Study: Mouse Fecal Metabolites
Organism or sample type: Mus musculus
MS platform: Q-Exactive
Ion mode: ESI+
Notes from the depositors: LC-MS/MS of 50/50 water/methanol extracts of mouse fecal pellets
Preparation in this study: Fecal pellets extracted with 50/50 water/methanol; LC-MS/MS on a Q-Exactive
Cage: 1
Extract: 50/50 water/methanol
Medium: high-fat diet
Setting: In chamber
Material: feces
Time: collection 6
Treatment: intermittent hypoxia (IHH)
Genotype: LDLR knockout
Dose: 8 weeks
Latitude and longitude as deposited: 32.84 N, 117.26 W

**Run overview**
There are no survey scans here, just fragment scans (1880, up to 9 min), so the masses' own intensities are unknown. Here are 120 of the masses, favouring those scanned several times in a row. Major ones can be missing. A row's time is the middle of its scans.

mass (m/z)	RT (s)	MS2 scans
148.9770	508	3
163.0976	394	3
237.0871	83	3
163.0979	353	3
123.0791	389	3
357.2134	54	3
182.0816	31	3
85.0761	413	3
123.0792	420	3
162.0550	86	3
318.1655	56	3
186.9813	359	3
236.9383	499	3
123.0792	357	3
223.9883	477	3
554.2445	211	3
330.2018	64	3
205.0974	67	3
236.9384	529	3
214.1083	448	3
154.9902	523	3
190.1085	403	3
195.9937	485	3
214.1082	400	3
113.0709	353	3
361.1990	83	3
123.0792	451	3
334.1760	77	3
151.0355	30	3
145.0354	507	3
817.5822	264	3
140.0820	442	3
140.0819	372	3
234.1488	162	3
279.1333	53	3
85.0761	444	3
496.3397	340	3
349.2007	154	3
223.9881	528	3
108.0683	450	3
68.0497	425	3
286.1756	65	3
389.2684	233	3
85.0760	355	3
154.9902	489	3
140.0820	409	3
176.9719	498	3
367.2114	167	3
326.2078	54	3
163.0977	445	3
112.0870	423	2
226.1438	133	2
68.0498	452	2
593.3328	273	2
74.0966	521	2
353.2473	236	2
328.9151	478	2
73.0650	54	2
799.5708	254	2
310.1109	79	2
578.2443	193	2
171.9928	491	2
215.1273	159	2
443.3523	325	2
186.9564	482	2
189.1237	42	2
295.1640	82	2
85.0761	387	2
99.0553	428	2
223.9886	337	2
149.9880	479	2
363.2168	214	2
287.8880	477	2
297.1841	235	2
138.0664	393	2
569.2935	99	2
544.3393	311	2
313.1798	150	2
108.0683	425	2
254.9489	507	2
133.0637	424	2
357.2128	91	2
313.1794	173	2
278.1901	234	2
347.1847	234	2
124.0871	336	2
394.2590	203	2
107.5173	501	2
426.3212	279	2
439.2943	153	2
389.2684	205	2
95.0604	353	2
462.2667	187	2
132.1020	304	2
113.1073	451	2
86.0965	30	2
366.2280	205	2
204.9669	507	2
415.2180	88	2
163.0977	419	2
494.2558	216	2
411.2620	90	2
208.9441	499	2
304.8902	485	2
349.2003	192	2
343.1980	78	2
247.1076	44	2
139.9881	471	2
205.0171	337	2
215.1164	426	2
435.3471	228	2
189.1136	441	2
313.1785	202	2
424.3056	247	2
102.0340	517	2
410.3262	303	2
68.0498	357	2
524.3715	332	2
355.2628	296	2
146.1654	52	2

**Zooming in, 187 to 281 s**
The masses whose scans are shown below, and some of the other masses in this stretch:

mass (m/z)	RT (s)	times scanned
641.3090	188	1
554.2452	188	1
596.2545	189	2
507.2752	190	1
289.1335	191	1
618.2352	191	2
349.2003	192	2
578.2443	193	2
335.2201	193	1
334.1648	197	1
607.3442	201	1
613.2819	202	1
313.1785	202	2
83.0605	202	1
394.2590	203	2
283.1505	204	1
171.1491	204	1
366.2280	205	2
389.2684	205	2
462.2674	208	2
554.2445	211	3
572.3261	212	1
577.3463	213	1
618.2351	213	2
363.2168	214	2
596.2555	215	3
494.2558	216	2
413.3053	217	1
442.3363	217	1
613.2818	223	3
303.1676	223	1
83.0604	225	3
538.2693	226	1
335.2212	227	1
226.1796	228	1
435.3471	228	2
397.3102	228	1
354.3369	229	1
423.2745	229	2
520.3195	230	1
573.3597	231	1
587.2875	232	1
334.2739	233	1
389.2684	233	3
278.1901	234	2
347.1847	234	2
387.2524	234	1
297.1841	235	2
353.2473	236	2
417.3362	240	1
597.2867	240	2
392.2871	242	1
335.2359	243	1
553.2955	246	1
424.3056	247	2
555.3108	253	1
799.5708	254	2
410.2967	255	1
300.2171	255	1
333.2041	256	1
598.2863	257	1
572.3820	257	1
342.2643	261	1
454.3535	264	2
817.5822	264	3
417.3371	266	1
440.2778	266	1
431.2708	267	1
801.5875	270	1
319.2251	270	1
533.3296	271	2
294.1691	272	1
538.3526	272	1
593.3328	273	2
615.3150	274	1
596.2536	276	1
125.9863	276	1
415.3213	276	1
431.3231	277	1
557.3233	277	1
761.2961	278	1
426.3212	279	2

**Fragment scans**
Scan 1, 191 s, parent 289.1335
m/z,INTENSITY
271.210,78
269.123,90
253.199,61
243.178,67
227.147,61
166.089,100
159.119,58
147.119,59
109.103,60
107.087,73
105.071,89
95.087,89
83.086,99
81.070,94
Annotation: Fragments with one fitting formula: 95.087 C7H11+, 83.086 C6H11+, 81.070 C6H9+. No confident formula. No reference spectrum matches.

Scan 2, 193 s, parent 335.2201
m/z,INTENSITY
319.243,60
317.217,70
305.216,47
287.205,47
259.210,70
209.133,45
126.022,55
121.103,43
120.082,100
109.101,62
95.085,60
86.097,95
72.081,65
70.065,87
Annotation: Fragments with one fitting formula: 109.101 C8H13+, 95.085 C7H11+, 86.097 C5H12N+, 72.081 C4H10N+, 70.065 C4H8N+. Commonly read as 86.097 (leucine or isoleucine immonium), 70.065 (proline immonium), though other structures fit. No confident formula. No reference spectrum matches.

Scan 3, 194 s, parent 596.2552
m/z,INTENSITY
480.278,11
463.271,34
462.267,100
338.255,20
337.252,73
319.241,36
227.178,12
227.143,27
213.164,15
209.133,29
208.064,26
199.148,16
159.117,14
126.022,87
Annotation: [M+H]+ of C26H45NO10S2; a weak lead is 3-Sulfocholyltaurine, CC(CCC(=O)NCCS(=O)(=O)O)C1CCC2C3C(O)CC4CC(OS(=O)(=O)O)CCC4(C)C3CC(O)C12C or something close to it. Class: Steroids and steroid derivatives.
Candidates for C26H45NO10S2 [M+H]+, with the chance of each:
3-Sulfocholyltaurine, CC(CCC(=O)NCCS(=O)(=O)O)C1CCC2C3C(O)CC4CC(OS(=O)(=O)O)CCC4(C)C3CC(O)C12C 0.40
CC(CCC(=O)NCCS(=O)(=O)O)C1CCC2C3C(OS(=O)(=O)O)CC4CC(O)CCC4(C)C3CC(O)C12C 0.13
CC(CCC(=O)NCCS(=O)(=O)O)C1CCC2C3C(OS(=O)(=O)O)C(O)C4CC(O)CCC4(C)C3CCC12C 0.06
something else 0.41
Fragment ions:
m/z 126.022 C2H8NO3S+
m/z 159.117 C12H15+
m/z 199.148 C15H19+
m/z 208.064 C7H14NO4S+
m/z 209.133 C16H17+
m/z 213.164 C16H21+
m/z 227.143 C16H19O+
m/z 227.178 C17H23+
m/z 319.241 C24H31+
m/z 337.252 C24H33O+

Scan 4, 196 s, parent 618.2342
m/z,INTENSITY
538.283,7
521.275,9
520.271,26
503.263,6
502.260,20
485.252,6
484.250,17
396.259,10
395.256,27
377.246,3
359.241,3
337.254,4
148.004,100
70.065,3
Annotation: [M+Na]+ of C26H45NO10S2; a weak lead is 3-Sulfocholyltaurine, CC(CCC(=O)NCCS(=O)(=O)O)C1CCC2C3C(O)CC4CC(OS(=O)(=O)O)CCC4(C)C3CC(O)C12C or something close to it. Class: Steroids and steroid derivatives.
Candidates for C26H45NO10S2 [M+Na]+, with the chance of each:
3-Sulfocholyltaurine, CC(CCC(=O)NCCS(=O)(=O)O)C1CCC2C3C(O)CC4CC(OS(=O)(=O)O)CCC4(C)C3CC(O)C12C 0.14
CC(CCC(=O)NCCS(=O)(=O)O)C1CCC2C3C(OS(=O)(=O)O)CC4CC(O)CCC4(C)C3CC(O)C12C 0.09
CC(CCC(=O)NCCS(=O)(=O)O)C1CCC2C3C(OS(=O)(=O)O)C(O)C4CC(O)CCC4(C)C3CCC12C 0.07
something else 0.70
Fragment ions:
m/z 520.271 C26H43NNaO6S+
m/z 538.283 C26H45NNaO7S+

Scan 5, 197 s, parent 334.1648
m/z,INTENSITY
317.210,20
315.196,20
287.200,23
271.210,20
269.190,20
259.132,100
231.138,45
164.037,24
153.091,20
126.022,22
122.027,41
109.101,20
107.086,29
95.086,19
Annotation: Composition C18H24NO5+; not identified further.
Fragment ions:
m/z 95.086 C7H11+
m/z 107.086 C8H11+
m/z 109.101 C8H13+
m/z 153.091 C9H13O2+
m/z 231.138 C15H19O2+
m/z 259.132 C16H19O3+

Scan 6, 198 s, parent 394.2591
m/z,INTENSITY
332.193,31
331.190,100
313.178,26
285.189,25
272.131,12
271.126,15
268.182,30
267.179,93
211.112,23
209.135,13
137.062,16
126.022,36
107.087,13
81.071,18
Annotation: Likely formula C22H32O5 ([M+NH4]+, ion C22H36NO5+). Much of the strong signal is not assigned to this ion.

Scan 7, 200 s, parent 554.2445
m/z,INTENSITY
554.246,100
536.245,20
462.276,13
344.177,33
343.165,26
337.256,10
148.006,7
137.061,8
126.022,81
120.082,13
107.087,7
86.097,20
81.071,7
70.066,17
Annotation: Fragments with one fitting formula: 107.087 C8H11+, 86.097 C5H12N+, 81.071 C6H9+, 70.066 C4H8N+. Commonly read as 86.097 (leucine or isoleucine immonium), 70.066 (proline immonium), though other structures fit. No confident formula. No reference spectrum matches.

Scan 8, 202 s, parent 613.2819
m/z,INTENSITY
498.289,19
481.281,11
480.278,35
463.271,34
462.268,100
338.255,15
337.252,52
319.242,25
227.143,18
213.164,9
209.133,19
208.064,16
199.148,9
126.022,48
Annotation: [M+NH4]+ of C26H45NO10S2; a weak lead is 3-Sulfocholyltaurine, CC(CCC(=O)NCCS(=O)(=O)O)C1CCC2C3C(O)CC4CC(OS(=O)(=O)O)CCC4(C)C3CC(O)C12C or something close to it.
Candidates for C26H45NO10S2 [M+NH4]+, with the chance of each:
3-Sulfocholyltaurine, CC(CCC(=O)NCCS(=O)(=O)O)C1CCC2C3C(O)CC4CC(OS(=O)(=O)O)CCC4(C)C3CC(O)C12C 0.28
CC(CCC(=O)NCCS(=O)(=O)O)C1CCC2C3C(OS(=O)(=O)O)CC4CC(O)CCC4(C)C3CC(O)C12C 0.14
CC(CCC(=O)NCCS(=O)(=O)O)C1CCC2C3C(O)CC4CC(O)CCC4(C)C3CC(OS(=O)(=O)O)C12C (in silico) 0.03
something else 0.55
Fragment ions:
m/z 126.022 C2H8NO3S+
m/z 199.148 C15H19+
m/z 208.064 C7H14NO4S+
m/z 213.164 C16H21+
m/z 227.143 C16H19O+
m/z 498.289 C23H48NO6S2+

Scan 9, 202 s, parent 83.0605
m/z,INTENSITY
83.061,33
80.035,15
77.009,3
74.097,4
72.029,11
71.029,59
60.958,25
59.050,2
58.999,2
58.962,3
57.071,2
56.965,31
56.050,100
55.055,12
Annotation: Composition C4H7N2+; not identified further. This scan alone may not settle the call.

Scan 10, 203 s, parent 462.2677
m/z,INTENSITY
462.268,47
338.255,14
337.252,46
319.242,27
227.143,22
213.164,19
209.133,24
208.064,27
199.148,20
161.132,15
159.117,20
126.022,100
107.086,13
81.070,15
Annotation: Tentative composition C26H40NO4S+.
Fragment ions:
m/z 81.070 C6H9+
m/z 107.086 C8H11+
m/z 126.022 C2H8NO3S+
m/z 159.117 C12H15+
m/z 161.132 C12H17+
m/z 199.148 C15H19+
m/z 208.064 C7H14NO4S+
m/z 209.133 C16H17+
m/z 213.164 C16H21+
m/z 227.143 C16H19O+
m/z 319.242 C24H31+
m/z 337.252 C24H33O+
m/z 462.268 precursor

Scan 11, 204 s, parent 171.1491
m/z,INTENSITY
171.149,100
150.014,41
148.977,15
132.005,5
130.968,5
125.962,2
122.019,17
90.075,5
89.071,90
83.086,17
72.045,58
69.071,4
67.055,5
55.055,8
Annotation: Tentatively 3-Cyclohexyl-1,1-dimethylurea, CN(C)C(=O)NC1CCCCC1 (C9H18N2O, [M+H]+). Class: Organic carbonic acids and derivatives.
Candidates for C9H18N2O [M+H]+, with the chance of each:
3-Cyclohexyl-1,1-dimethylurea, CN(C)C(=O)NC1CCCCC1 0.63
something else 0.37
Fragment ions:
m/z 55.055 C4H7+
m/z 67.055 C5H7+
m/z 69.071 C5H9+
m/z 72.045 C3H6NO+
m/z 83.086 C6H11+
m/z 89.071 C3H9N2O+
m/z 171.149 precursor

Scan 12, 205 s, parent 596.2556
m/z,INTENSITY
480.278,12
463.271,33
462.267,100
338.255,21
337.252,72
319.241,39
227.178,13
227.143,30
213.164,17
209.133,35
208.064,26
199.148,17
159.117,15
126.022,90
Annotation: [M+H]+ of C26H45NO10S2; a weak lead is 3-Sulfocholyltaurine, CC(CCC(=O)NCCS(=O)(=O)O)C1CCC2C3C(O)CC4CC(OS(=O)(=O)O)CCC4(C)C3CC(O)C12C or something close to it. Class: Steroids and steroid derivatives.
Candidates for C26H45NO10S2 [M+H]+, with the chance of each:
3-Sulfocholyltaurine, CC(CCC(=O)NCCS(=O)(=O)O)C1CCC2C3C(O)CC4CC(OS(=O)(=O)O)CCC4(C)C3CC(O)C12C 0.40
CC(CCC(=O)NCCS(=O)(=O)O)C1CCC2C3C(OS(=O)(=O)O)CC4CC(O)CCC4(C)C3CC(O)C12C 0.13
CC(CCC(=O)NCCS(=O)(=O)O)C1CCC2C3C(OS(=O)(=O)O)C(O)C4CC(O)CCC4(C)C3CCC12C 0.06
something else 0.41
Fragment ions:
m/z 126.022 C2H8NO3S+
m/z 159.117 C12H15+
m/z 199.148 C15H19+
m/z 208.064 C7H14NO4S+
m/z 209.133 C16H17+
m/z 213.164 C16H21+
m/z 227.143 C16H19O+
m/z 227.178 C17H23+
m/z 319.241 C24H31+
m/z 337.252 C24H33O+

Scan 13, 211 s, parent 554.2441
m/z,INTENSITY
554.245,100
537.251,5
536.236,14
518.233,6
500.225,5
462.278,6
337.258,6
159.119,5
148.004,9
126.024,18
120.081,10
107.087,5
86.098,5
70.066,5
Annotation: Formula C27H33FN7O3P ([M+H]+), rings plus double bonds: 15. No structure assigned.
Fragment ions:
m/z 70.066 C4H8N+
m/z 86.098 C5H12N+
m/z 462.278 C26H33FN7+
m/z 500.225 C25H32FN5O3P+
m/z 554.245 precursor

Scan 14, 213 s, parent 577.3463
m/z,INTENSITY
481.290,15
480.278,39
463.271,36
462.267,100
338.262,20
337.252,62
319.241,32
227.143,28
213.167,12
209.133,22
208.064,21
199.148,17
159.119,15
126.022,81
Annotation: No confident formula. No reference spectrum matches.

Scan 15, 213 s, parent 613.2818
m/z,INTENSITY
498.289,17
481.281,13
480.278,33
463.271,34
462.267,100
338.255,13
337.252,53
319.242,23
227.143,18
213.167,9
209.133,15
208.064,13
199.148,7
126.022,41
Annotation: [M+NH4]+ of C26H45NO10S2; a weak lead is 3-Sulfocholyltaurine, CC(CCC(=O)NCCS(=O)(=O)O)C1CCC2C3C(O)CC4CC(OS(=O)(=O)O)CCC4(C)C3CC(O)C12C or something close to it. Class: Steroids and steroid derivatives.
Candidates for C26H45NO10S2 [M+NH4]+, with the chance of each:
3-Sulfocholyltaurine, CC(CCC(=O)NCCS(=O)(=O)O)C1CCC2C3C(O)CC4CC(OS(=O)(=O)O)CCC4(C)C3CC(O)C12C 0.28
CC(CCC(=O)NCCS(=O)(=O)O)C1CCC2C3C(OS(=O)(=O)O)CC4CC(O)CCC4(C)C3CC(O)C12C 0.14
CC(CCC(=O)NCCS(=O)(=O)O)C1CCC2C3C(O)CC4CC(O)CCC4(C)C3CC(OS(=O)(=O)O)C12C (in silico) 0.03
something else 0.55
Fragment ions:
m/z 126.022 C2H8NO3S+
m/z 199.148 C15H19+
m/z 208.064 C7H14NO4S+
m/z 213.167 C13H25S+
m/z 227.143 C16H19O+
m/z 462.267 C22H40NO9+
m/z 498.289 C23H48NO6S2+

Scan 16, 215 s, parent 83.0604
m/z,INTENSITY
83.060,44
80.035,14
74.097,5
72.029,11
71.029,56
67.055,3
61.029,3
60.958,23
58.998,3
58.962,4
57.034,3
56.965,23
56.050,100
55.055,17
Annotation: Composition C4H7N2+; not identified further. This scan alone may not settle the call.

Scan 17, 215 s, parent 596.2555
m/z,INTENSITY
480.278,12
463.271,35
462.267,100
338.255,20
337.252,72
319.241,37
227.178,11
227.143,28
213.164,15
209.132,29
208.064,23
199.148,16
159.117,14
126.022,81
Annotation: [M+H]+ of C26H45NO10S2; a weak lead is 3-Sulfocholyltaurine, CC(CCC(=O)NCCS(=O)(=O)O)C1CCC2C3C(O)CC4CC(OS(=O)(=O)O)CCC4(C)C3CC(O)C12C or something close to it.
Candidates for C26H45NO10S2 [M+H]+, with the chance of each:
3-Sulfocholyltaurine, CC(CCC(=O)NCCS(=O)(=O)O)C1CCC2C3C(O)CC4CC(OS(=O)(=O)O)CCC4(C)C3CC(O)C12C 0.40
CC(CCC(=O)NCCS(=O)(=O)O)C1CCC2C3C(OS(=O)(=O)O)CC4CC(O)CCC4(C)C3CC(O)C12C 0.13
CC(CCC(=O)NCCS(=O)(=O)O)C1CCC2C3C(OS(=O)(=O)O)C(O)C4CC(O)CCC4(C)C3CCC12C 0.06
something else 0.41
Fragment ions:
m/z 126.022 C2H8NO3S+
m/z 159.117 C12H15+
m/z 199.148 C15H19+
m/z 208.064 C7H14NO4S+
m/z 209.132 C16H17+
m/z 213.164 C16H21+
m/z 227.143 C16H19O+
m/z 227.178 C17H23+
m/z 319.241 C24H31+
m/z 337.252 C24H33O+
m/z 462.267 C22H40NO9+

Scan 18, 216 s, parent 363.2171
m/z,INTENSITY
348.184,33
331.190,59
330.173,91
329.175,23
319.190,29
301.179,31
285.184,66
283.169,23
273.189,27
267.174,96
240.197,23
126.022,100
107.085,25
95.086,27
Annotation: Likely formula C21H30O5 ([M+H]+, ion C21H31O5+).

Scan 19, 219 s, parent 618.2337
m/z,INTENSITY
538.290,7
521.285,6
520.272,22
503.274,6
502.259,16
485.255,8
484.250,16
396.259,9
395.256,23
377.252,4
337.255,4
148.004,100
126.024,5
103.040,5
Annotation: [M+Na]+ of C26H45NO10S2; a weak lead is 3-Sulfocholyltaurine, CC(CCC(=O)NCCS(=O)(=O)O)C1CCC2C3C(O)CC4CC(OS(=O)(=O)O)CCC4(C)C3CC(O)C12C or something close to it. Class: Steroids and steroid derivatives.
Candidates for C26H45NO10S2 [M+Na]+, with the chance of each:
3-Sulfocholyltaurine, CC(CCC(=O)NCCS(=O)(=O)O)C1CCC2C3C(O)CC4CC(OS(=O)(=O)O)CCC4(C)C3CC(O)C12C 0.14
CC(CCC(=O)NCCS(=O)(=O)O)C1CCC2C3C(OS(=O)(=O)O)CC4CC(O)CCC4(C)C3CC(O)C12C 0.09
CC(CCC(=O)NCCS(=O)(=O)O)C1CCC2C3C(OS(=O)(=O)O)C(O)C4CC(O)CCC4(C)C3CCC12C 0.07
something else 0.70
Fragment ions:
m/z 103.040 C4H7O3+
m/z 520.272 C26H43NNaO6S+

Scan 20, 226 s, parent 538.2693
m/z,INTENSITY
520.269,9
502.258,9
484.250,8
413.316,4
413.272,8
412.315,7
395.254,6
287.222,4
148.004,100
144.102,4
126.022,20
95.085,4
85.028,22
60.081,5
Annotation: Fragments with one fitting formula: 85.028 C4H5O2+, 60.081 C3H10N+. Commonly read as 85.028 (the acylcarnitine marker), though other structures fit. No confident formula. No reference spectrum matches.

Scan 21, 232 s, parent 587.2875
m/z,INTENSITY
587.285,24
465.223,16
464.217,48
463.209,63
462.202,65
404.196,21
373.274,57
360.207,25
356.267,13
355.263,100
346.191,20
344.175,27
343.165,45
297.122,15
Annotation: Likely formula C33H38N4O6 ([M+H]+, ion C33H39N4O6+). Class: Tetrapyrroles and derivatives.
Fragment ions:
m/z 297.122 C17H17N2O3+
m/z 343.165 C19H23N2O4+
m/z 344.175 C22H22N3O+
m/z 346.191 C22H24N3O+
m/z 360.207 C23H26N3O+
m/z 404.196 C24H26N3O3+
m/z 462.202 C26H28N3O5+
m/z 463.209 C28H31O6+
m/z 464.217 C26H30N3O5+
m/z 587.285 precursor

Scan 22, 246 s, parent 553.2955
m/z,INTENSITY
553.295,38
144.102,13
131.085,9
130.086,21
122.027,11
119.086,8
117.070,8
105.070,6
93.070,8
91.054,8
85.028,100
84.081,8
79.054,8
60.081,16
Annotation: Fragments with one fitting formula: 131.085 C10H11+, 119.086 C9H11+, 117.070 C9H9+, 105.070 C8H9+, 93.070 C7H9+, 91.054 C7H7+, 85.028 C4H5O2+, 84.081 C5H10N+, 79.054 C6H7+, 60.081 C3H10N+. Commonly read as 85.028 (the acylcarnitine marker), though other structures fit. No confident formula. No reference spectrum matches.

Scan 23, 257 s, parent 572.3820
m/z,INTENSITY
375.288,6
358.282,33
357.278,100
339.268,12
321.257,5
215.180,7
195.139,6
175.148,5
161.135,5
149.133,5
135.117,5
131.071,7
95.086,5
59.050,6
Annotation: Composition C30H54NO9+; not identified further. Much of the strong signal is not assigned to this ion.

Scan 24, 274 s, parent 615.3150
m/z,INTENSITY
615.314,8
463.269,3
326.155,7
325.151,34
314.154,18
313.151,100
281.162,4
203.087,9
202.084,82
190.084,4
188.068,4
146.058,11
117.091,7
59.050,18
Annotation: Tentatively Urobilinogen, CCC1=C(C)C(Cc2[nH]c(Cc3[nH]c(CC4NC(=O)C(C)=C4CC)c(C)c3CCC(=O)O)c(CCC(=O)O)c2C)NC1=O (C33H44N4O6, [M+Na]+). Class: Tetrapyrroles and derivatives.
Candidates for C33H44N4O6 [M+Na]+, with the chance of each:
Urobilinogen, CCC1=C(C)C(Cc2[nH]c(Cc3[nH]c(CC4NC(=O)C(C)=C4CC)c(C)c3CCC(=O)O)c(CCC(=O)O)c2C)NC1=O 0.55
CCC1=C(C)C(Cc2[nH]c(Cc3[nH]c(CC4NC(=O)C(CC)=C4C)c(C)c3CCC(=O)O)c(CCC(=O)O)c2C)NC1=O 0.16
something else 0.29
Fragment ions:
m/z 59.050 C3H7O+
m/z 117.091 C6H13O2+
m/z 146.058 C7H9NNaO+
m/z 188.068 C9H11NNaO2+
m/z 190.084 C9H13NNaO2+
m/z 202.084 C10H13NNaO2+
m/z 615.314 precursor

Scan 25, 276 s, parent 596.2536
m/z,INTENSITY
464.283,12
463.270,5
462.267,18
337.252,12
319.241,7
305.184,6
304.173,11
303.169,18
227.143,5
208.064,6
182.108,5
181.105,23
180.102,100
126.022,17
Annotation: Tentative composition C26H46NO10S2+.
Fragment ions:
m/z 126.022 C2H8NO3S+
m/z 180.102 C10H14NO2+
m/z 208.064 C7H14NO4S+
m/z 227.143 C16H19O+
m/z 304.173 C18H26NOS+
m/z 319.241 C24H31+
m/z 337.252 C24H33O+
m/z 462.267 C22H40NO9+
m/z 464.283 C22H42NO9+

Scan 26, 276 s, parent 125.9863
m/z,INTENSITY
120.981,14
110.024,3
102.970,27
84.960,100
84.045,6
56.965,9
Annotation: Probably not a sample metabolite as such: calcium adduct ion, CaC3H4NO2+.

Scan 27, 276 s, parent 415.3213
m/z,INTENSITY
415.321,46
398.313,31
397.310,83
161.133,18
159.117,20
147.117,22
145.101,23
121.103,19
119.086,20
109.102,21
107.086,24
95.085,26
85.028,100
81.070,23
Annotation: Likely trihydroxycholestanoic acid, CC(CCCC(C)C1CCC2C3C(O)CC4CC(O)CCC4(C)C3CC(O)C12C)C(=O)O or a close isomer (C27H46O5, [M+H-2H2O]+). Class: Steroids and steroid derivatives.
Candidates for C27H46O5 [M+H-2H2O]+, with the chance of each:
trihydroxycholestanoic acid, CC(CCCC(C)C1CCC2C3C(O)CC4CC(O)CCC4(C)C3CC(O)C12C)C(=O)O 0.20
CC(CCCC(C)C1CC(O)C2C3C(O)CC4CC(O)CCC4(C)C3CCC12C)C(=O)O 0.06
CCC1C(O)C2C(CC(O)C3(C)C(C(C)CC(C)C(=O)O)CCC23)C2(C)CCC(O)CC12 0.04
something else 0.70
Fragment ions:
m/z 81.070 C6H9+
m/z 85.028 C4H5O2+
m/z 95.085 C7H11+
m/z 107.086 C8H11+
m/z 119.086 C9H11+
m/z 145.101 C11H13+
m/z 147.117 C11H15+
m/z 159.117 C12H15+
m/z 161.133 C12H17+
m/z 397.310 C27H41O2+
m/z 415.321 precursor

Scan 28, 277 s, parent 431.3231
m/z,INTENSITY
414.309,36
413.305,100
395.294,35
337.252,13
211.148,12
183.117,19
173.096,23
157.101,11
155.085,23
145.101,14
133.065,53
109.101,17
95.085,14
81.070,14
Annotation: Fragments with one fitting formula: 157.101 C12H13+, 155.085 C12H11+, 145.101 C11H13+, 109.101 C8H13+, 95.085 C7H11+, 81.070 C6H9+. No confident formula. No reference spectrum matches.

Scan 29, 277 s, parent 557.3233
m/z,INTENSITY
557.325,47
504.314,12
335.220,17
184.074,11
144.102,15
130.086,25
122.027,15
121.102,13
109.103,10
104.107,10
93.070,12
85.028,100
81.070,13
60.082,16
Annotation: Fragments with one fitting formula: 121.102 C9H13+, 104.107 C5H14NO+, 93.070 C7H9+, 85.028 C4H5O2+, 81.070 C6H9+, 60.082 C3H10N+. Commonly read as 85.028 (the acylcarnitine marker), though other structures fit. No confident formula. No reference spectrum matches.

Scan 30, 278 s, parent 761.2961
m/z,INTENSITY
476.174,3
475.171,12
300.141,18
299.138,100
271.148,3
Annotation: [M+H]+ of C39H44N4O12; a weak lead is Bilirubin glucuronide, C=CC1=C(C)C(=Cc2[nH]c(Cc3[nH]c(C=C4NC(=O)C(C)=C4C=C)c(C)c3CCC(=O)O)c(CCC(=O)OC3OC(C(=O)O)C(O)C(O)C3O)c2C)NC1=O or something close to it. Class: Tetrapyrroles and derivatives.
Candidates for C39H44N4O12 [M+H]+, with the chance of each:
Bilirubin glucuronide, C=CC1=C(C)C(=Cc2[nH]c(Cc3[nH]c(C=C4NC(=O)C(C)=C4C=C)c(C)c3CCC(=O)O)c(CCC(=O)OC3OC(C(=O)O)C(O)C(O)C3O)c2C)NC1=O 0.23
mono(glucosyluronic acid)bilirubin, C=CC1=C(C)C(=Cc2[nH]c(Cc3[nH]c(C=C4NC(=O)C(C)=C4C=C)c(C)c3CCC(=O)OC3OC(C(=O)O)C(O)C(O)C3O)c(CCC(=O)O)c2C)NC1=O 0.21
C=CC1=C(C)C(=Cc2[nH]c(Cc3[nH]c(C=C4NC(=O)C(C)=C4C=C)c(C)c3CCC(=O)O)c(CCC(=O)OC3C(O)C(O)OC(C(=O)O)C3O)c2C)NC1=O 0.03
C=CC1=C(C)C(=Cc2[nH]c(Cc3[nH]c(C=C4NC(=O)C(C)=C4C=C)c(C)c3CCC(=O)O)c(CCC(=O)OC3C(O)OC(C(=O)O)C(O)C3O)c2C)NC1=O 0.03
something else 0.50
Fragment ions:
m/z 299.138 C17H19N2O3+
m/z 475.171 C23H27N2O9+

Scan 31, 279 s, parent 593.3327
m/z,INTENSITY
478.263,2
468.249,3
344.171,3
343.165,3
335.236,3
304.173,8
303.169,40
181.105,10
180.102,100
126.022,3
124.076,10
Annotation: Appears at about the same time as scan 24, and together they fit one molecule, C33H44N4O6, as [M+Na]+ there and [M+H]+ here. Tentatively Urobilinogen, CCC1=C(C)C(Cc2[nH]c(Cc3[nH]c(CC4NC(=O)C(C)=C4CC)c(C)c3CCC(=O)O)c(CCC(=O)O)c2C)NC1=O (C33H44N4O6, [M+H]+). Class: Tetrapyrroles and derivatives.
Candidates for C33H44N4O6 [M+H]+, with the chance of each:
Urobilinogen, CCC1=C(C)C(Cc2[nH]c(Cc3[nH]c(CC4NC(=O)C(C)=C4CC)c(C)c3CCC(=O)O)c(CCC(=O)O)c2C)NC1=O 0.64
CCC1=C(C)C(Cc2[nH]c(Cc3[nH]c(CC4NC(=O)C(CC)=C4C)c(C)c3CCC(=O)O)c(CCC(=O)O)c2C)NC1=O 0.06
something else 0.30
Fragment ions:
m/z 124.076 C7H10NO+
m/z 180.102 C10H14NO2+
m/z 303.169 C17H23N2O3+

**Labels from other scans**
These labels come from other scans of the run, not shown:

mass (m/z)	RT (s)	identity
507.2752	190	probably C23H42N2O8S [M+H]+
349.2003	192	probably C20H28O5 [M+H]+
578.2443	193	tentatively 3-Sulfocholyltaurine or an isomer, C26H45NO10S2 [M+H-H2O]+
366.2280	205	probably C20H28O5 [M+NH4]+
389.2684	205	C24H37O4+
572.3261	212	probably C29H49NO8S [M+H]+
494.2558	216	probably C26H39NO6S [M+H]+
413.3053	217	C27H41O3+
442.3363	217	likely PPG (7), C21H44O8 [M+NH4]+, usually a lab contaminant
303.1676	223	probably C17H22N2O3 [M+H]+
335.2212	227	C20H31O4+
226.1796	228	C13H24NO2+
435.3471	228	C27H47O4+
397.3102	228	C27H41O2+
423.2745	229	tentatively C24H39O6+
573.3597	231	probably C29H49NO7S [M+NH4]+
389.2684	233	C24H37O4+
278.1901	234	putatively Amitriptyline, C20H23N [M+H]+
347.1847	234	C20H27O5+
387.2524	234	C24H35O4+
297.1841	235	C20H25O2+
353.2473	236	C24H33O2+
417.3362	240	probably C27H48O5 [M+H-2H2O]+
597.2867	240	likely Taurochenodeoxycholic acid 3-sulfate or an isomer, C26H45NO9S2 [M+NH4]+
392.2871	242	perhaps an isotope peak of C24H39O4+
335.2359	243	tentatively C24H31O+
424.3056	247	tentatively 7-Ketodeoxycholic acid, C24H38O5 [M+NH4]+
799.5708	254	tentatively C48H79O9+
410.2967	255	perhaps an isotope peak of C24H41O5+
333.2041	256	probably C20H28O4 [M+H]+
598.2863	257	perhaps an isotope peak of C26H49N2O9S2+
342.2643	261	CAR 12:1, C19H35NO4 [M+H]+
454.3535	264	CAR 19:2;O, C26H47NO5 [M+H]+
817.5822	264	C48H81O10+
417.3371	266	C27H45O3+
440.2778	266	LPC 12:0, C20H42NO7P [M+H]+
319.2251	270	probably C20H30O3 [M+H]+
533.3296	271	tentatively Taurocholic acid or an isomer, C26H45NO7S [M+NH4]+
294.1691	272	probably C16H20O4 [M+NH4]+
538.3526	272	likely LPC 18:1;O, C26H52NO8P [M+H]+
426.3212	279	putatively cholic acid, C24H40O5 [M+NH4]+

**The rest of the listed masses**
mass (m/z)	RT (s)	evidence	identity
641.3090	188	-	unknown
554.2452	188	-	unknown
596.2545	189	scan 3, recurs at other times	tentatively 3-Sulfocholyltaurine or an isomer, C26H45NO10S2 [M+H]+ (perhaps background, or a peak's tail)
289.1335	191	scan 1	unknown
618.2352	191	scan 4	tentatively 3-Sulfocholyltaurine or an isomer, C26H45NO10S2 [M+Na]+
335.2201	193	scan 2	unknown
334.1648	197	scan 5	C18H24NO5+
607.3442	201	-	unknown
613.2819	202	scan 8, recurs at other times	tentatively 3-Sulfocholyltaurine or an isomer, C26H45NO10S2 [M+NH4]+ (perhaps background, or a peak's tail)
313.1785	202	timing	probably [M+H-2H2O]+ of the molecule that gives 366.2280 (C20H28O5)
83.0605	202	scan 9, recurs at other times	probably C4H7N2+ (perhaps background, or a peak's tail)
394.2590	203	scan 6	probably C22H32O5 [M+NH4]+ (the spectrum may be mixed)
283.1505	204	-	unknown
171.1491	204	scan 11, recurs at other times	tentatively 3-Cyclohexyl-1,1-dimethylurea, C9H18N2O [M+H]+ (perhaps background, or a peak's tail)
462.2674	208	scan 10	tentatively C26H40NO4S+
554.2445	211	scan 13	probably C27H33FN7O3P [M+H]+
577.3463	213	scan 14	unknown
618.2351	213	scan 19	tentatively 3-Sulfocholyltaurine or an isomer, C26H45NO10S2 [M+Na]+
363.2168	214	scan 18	probably C21H30O5 [M+H]+
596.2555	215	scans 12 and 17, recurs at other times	tentatively 3-Sulfocholyltaurine or an isomer, C26H45NO10S2 [M+H]+ (perhaps background, or a peak's tail)
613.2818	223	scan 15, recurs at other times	tentatively 3-Sulfocholyltaurine or an isomer, C26H45NO10S2 [M+NH4]+ (perhaps background, or a peak's tail)
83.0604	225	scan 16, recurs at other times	probably C4H7N2+ (perhaps background, or a peak's tail)
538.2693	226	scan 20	unknown
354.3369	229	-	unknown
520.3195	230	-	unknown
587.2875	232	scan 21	probably C33H38N4O6 [M+H]+
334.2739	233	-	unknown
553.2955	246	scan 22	unknown
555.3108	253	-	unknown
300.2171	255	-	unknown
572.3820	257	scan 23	probably C30H54NO9+ (the spectrum may be mixed)
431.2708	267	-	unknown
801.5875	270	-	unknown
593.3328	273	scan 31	tentatively Urobilinogen, C33H44N4O6 [M+H]+
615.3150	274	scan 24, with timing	probably [M+Na]+ of the molecule that gives 593.3328 (tentatively Urobilinogen)
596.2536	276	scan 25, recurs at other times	tentatively C26H46NO10S2+ (perhaps background, or a peak's tail)
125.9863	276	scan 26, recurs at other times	probably a calcium adduct ion (perhaps background, or a peak's tail)
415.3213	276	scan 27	likely trihydroxycholestanoic acid or an isomer, C27H46O5 [M+H-2H2O]+
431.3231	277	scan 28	unknown
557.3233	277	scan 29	unknown
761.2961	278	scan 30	tentatively Bilirubin glucuronide or an isomer, C39H44N4O12 [M+H]+

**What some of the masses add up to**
- At 205 s, 2 masses probably come from one molecule, C20H28O5: 366.2280 [M+NH4]+ and 313.1785 [M+H-2H2O]+.
- At 273 s, 2 masses probably come from one molecule, tentatively Urobilinogen (C33H44N4O6): 593.3328 [M+H]+ and 615.3150 [M+Na]+.